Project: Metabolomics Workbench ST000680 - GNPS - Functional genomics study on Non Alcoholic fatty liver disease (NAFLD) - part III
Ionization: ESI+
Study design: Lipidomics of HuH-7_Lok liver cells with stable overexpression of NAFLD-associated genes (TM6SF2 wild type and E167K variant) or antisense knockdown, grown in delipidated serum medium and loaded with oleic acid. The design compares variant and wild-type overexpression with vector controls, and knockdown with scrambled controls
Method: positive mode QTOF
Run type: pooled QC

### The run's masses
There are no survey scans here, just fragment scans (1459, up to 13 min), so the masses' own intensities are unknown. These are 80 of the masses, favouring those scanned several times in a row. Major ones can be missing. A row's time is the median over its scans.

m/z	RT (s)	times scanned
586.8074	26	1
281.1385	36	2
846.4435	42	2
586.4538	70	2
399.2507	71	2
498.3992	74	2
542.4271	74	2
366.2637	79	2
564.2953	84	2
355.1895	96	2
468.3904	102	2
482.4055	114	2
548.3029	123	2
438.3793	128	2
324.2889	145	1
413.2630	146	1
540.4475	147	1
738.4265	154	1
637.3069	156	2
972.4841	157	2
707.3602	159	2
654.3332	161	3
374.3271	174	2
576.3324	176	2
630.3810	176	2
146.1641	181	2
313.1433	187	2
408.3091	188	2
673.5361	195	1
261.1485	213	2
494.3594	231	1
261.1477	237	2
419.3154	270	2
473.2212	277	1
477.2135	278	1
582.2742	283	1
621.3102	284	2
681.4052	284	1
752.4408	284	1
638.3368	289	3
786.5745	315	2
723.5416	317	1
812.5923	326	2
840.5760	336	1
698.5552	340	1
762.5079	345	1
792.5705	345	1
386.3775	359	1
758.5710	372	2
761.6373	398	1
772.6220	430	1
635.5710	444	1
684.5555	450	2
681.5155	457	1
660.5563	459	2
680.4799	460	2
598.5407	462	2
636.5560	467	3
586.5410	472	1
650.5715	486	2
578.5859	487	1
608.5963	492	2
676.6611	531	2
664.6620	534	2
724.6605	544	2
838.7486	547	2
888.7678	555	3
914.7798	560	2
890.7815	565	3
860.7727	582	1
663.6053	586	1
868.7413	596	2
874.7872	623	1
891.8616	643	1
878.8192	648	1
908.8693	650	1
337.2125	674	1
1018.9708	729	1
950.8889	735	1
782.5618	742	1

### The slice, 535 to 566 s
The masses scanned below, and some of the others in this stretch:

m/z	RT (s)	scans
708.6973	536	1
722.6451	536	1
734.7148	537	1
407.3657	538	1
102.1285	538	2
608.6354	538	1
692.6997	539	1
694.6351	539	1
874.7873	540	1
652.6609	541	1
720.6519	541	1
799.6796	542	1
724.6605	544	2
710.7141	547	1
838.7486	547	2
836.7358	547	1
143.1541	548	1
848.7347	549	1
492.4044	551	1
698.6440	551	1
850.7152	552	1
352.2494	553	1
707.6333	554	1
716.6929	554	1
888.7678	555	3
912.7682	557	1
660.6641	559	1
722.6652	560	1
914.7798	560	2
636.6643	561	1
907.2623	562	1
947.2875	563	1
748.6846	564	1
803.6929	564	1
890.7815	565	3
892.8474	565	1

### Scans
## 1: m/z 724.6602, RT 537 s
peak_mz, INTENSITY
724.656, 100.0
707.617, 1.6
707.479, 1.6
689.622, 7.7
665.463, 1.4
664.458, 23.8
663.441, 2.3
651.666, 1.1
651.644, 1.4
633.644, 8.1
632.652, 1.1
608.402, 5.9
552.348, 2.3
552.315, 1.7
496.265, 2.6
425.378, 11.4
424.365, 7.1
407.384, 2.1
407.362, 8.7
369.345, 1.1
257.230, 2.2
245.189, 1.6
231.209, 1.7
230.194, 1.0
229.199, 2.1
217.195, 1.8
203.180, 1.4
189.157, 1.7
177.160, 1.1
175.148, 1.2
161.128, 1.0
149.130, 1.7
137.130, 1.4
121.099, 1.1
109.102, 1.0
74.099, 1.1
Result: Ion formula probably C48H86NO3+.

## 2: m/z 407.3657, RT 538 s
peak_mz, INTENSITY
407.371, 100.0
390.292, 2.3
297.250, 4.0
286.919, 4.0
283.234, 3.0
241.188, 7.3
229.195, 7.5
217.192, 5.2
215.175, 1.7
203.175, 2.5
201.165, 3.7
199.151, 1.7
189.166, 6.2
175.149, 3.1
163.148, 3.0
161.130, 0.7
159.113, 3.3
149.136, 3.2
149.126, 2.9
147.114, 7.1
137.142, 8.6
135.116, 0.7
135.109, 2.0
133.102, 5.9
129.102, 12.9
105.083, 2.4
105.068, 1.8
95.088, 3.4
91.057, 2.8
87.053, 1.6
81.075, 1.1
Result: Low-mass fragments fit 163.148 C12H19+, 133.102 C10H13+.

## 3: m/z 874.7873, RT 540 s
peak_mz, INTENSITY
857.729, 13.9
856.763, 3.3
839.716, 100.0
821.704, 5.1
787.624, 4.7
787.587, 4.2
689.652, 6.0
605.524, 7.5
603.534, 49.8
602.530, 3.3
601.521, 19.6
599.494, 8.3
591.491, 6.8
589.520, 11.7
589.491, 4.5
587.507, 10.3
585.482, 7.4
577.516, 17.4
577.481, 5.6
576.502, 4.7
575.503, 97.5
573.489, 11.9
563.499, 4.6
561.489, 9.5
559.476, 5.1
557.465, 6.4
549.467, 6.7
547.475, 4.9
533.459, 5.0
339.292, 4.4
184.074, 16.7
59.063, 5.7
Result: Level 3: TG 52:3 | C55H100O6 | [M+NH4]+.
Peak formulas, by exact mass: 533.459 = C34H61O4+; 547.475 = C35H63O4+; 559.476 = C36H63O4+; 561.489 = C36H65O4+; 573.489 = C37H65O4+; 575.503 = C37H67O4+; 576.502 = C36H66NO4+; 577.481 = C36H65O5+; 577.516 = C37H69O4+; 587.507 = C38H67O4+; 589.520 = C38H69O4+; 601.521 = C39H69O4+; 603.534 = C39H71O4+

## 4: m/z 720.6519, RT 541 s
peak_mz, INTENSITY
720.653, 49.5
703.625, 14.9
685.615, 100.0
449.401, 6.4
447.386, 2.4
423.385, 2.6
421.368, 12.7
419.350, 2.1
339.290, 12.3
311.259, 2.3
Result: Ion formula probably C45H86NO5+.
Peak formulas, by exact mass: 339.290 = C21H39O3+; 421.368 = C27H49O3+; 449.401 = C29H53O3+; 685.615 = C45H81O4+ loss of H2O + NH3; 703.625 = C45H83O5+ loss of NH3; 720.653 = C45H86NO5+ (precursor)

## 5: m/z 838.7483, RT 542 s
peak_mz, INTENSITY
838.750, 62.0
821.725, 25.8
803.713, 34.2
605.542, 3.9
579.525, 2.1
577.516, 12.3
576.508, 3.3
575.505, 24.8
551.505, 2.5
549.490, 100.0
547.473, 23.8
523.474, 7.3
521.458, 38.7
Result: Likely formula C51H96O7 ([M+NH4]+, ion C51H100NO7+). (p = 0.94). Class: Glycerolipids.
Peak formulas, by exact mass: 521.458 = C33H61O4+; 523.474 = C33H63O4+; 549.490 = C35H65O4+; 577.516 = C37H69O4+; 803.713 = C51H95O6+ loss of H2O + NH3; 821.725 = C51H97O7+ loss of NH3; 838.750 = C51H100NO7+ (precursor)

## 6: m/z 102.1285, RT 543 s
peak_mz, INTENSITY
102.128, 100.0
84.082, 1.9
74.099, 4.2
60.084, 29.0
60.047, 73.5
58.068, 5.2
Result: Ion formula probably C6H16N+. Some main peaks are unassigned, so the spectrum may be mixed.

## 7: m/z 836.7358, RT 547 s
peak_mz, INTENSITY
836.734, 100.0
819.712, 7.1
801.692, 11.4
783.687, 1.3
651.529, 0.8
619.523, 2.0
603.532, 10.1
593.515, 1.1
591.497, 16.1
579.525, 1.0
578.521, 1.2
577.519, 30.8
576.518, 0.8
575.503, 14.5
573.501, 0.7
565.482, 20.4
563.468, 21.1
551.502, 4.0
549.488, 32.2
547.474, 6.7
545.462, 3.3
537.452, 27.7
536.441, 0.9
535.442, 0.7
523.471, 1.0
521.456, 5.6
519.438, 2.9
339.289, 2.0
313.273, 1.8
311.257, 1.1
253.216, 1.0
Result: Likely formula C51H94O7 ([M+NH4]+, ion C51H98NO7+). (p = 0.94). Class: Glycerolipids.
Peak formulas, by exact mass: 313.273 = C19H37O3+; 339.289 = C21H39O3+; 519.438 = C33H59O4+; 521.456 = C33H61O4+; 537.452 = C33H61O5+; 547.474 = C35H63O4+; 549.488 = C35H65O4+; 551.502 = C35H67O4+; 563.468 = C35H63O5+; 565.482 = C35H65O5+; 575.503 = C37H67O4+; 577.519 = C37H69O4+; 591.497 = C37H67O5+; 603.532 = C39H71O4+; 801.692 = C51H93O6+ loss of H2O + NH3; 819.712 = C51H95O7+ loss of NH3; 836.734 = C51H98NO7+ (precursor)

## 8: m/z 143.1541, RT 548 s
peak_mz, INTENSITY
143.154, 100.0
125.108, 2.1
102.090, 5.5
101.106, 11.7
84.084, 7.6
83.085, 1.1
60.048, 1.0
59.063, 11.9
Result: Ion formula probably C8H19N2+. This spectrum alone may not be enough to confirm it.

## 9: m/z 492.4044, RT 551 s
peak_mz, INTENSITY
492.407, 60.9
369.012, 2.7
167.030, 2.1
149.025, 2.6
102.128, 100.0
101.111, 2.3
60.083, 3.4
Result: Ion formula probably C30H54NO4+. (p = 0.81)

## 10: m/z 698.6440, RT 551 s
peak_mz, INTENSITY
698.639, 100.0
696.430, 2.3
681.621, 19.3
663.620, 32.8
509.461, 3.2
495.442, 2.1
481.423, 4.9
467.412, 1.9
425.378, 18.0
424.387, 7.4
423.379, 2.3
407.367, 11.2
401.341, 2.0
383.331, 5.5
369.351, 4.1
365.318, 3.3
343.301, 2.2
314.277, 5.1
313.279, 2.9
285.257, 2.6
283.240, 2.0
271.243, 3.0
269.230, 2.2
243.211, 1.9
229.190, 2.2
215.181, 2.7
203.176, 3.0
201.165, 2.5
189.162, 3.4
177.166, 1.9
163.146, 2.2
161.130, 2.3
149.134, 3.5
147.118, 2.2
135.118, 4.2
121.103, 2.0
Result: Low-mass fragments fit 147.118 C11H15+, 135.118 C10H15+.

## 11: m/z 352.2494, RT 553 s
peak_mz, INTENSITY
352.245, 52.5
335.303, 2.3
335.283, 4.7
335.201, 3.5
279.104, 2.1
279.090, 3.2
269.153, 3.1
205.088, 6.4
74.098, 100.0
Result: Ion formula C20H34NO4+; adduct and structure open. This scan alone may not settle the call. (p = 0.94).
Peak formulas, by exact mass: 74.098 = C4H12N+; 352.245 = C20H34NO4+ (precursor)

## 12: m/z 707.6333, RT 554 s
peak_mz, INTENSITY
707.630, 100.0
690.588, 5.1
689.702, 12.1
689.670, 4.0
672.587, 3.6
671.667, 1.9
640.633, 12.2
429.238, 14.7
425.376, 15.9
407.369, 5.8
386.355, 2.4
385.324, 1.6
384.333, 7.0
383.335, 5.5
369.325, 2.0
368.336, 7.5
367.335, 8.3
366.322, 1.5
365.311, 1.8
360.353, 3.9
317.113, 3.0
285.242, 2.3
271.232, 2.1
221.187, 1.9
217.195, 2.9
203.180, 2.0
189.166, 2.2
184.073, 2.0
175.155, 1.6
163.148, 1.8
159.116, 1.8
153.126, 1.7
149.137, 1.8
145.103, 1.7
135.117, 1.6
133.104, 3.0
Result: Ion formula probably C48H83O3+. This scan alone may not settle the call.

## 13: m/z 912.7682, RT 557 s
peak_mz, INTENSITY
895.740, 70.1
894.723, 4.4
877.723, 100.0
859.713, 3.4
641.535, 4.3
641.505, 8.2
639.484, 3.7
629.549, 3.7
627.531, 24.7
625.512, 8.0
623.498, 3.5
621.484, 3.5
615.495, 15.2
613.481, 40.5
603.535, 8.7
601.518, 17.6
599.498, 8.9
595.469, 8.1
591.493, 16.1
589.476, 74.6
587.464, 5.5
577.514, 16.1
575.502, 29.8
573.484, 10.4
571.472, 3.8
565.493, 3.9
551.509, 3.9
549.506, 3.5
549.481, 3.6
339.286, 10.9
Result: Ion formula C55H103NNaO7+; adduct and structure open. Another ion of the same compound would help confirm this. (p = 0.92).
Peak formulas, by exact mass: 339.286 = C19H40NaO3+; 573.484 = C35H66NaO4+; 577.514 = C35H70NaO4+; 591.493 = C35H68NaO5+; 595.469 = C37H64NaO4+; 599.498 = C37H68NaO4+; 613.481 = C37H66NaO5+; 895.740 = C55H100NaO7+ loss of NH3

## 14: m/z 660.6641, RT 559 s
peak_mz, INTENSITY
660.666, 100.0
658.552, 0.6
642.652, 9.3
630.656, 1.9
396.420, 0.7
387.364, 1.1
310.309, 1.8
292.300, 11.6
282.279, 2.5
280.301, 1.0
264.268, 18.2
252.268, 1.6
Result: [M+H-H2O]+ of Cer 44:1;O2, C44H87NO3 (rule-based lipid annotation).
Peak formulas, by exact mass: 252.268 = C17H34N+; 264.268 = C18H34N+; 280.301 = C19H38N+; 282.279 = C18H36NO+; 292.300 = C20H38N+; 310.309 = C20H40NO+; 630.656 = C43H84NO+ loss of CH2O; 642.652 = C44H84NO+ loss of H2O; 660.666 = C44H86NO2+ (precursor)

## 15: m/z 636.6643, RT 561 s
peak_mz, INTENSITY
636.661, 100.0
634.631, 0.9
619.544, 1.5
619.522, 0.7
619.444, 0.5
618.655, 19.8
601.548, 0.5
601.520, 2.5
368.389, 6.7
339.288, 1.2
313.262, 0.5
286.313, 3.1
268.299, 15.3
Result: [M+H]+ of C42H85NO2; a weak lead is N-[(2S,3R)-3-hydroxyoctadecan-2-yl]tetracosanamide, CCCCCCCCCCCCCCCCCCCCCCCC(=O)NC(C)C(O)CCCCCCCCCCCCCCC or something close to it. (p = 0.52).
Peak formulas, by exact mass: 268.299 = C18H38N+; 286.313 = C18H40NO+; 368.389 = C24H50NO+; 618.655 = C42H84NO+ loss of H2O; 636.661 = C42H86NO2+ (precursor)

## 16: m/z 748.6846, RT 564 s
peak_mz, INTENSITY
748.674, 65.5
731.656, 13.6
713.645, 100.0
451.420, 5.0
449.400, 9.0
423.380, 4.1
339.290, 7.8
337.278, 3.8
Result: Likely formula C47H86O5 ([M+NH4]+, ion C47H90NO5+). (p = 0.99). Class: Glycerolipids.
Peak formulas, by exact mass: 339.290 = C21H39O3+; 449.400 = C29H53O3+; 713.645 = C47H85O4+ loss of H2O + NH3; 731.656 = C47H87O5+ loss of NH3; 748.674 = C47H90NO5+ (precursor)

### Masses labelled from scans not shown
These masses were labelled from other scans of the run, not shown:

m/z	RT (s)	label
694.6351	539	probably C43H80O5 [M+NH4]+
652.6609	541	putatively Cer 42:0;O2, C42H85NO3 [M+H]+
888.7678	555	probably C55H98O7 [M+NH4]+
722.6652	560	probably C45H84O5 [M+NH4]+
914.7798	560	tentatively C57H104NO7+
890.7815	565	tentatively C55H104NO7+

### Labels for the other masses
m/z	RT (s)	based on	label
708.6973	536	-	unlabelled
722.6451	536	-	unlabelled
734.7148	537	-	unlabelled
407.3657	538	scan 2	unlabelled
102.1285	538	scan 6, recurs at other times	tentatively C6H16N+ (the spectrum may be mixed) (perhaps background, or a peak's tail)
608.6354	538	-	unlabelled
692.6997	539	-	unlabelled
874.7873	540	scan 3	TG 52:3, C55H100O6 [M+NH4]+
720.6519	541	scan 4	tentatively C45H86NO5+
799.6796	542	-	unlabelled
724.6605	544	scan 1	tentatively C48H86NO3+
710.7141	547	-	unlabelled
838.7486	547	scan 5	probably C51H96O7 [M+NH4]+
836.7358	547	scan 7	probably C51H94O7 [M+NH4]+
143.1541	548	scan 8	tentatively C8H19N2+
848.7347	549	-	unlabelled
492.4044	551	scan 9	tentatively C30H54NO4+
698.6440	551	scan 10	unlabelled
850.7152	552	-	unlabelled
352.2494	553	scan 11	probably C20H34NO4+
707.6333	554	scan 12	tentatively C48H83O3+
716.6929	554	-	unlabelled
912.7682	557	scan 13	probably C55H103NNaO7+
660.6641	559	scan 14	Cer 44:1;O2, C44H87NO3 [M+H-H2O]+
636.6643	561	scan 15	tentatively N-[(2S,3R)-3-hydroxyoctadecan-2-yl]tetracosanamide or an isomer, C42H85NO2 [M+H]+
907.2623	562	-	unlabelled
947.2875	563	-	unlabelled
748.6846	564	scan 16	probably C47H86O5 [M+NH4]+
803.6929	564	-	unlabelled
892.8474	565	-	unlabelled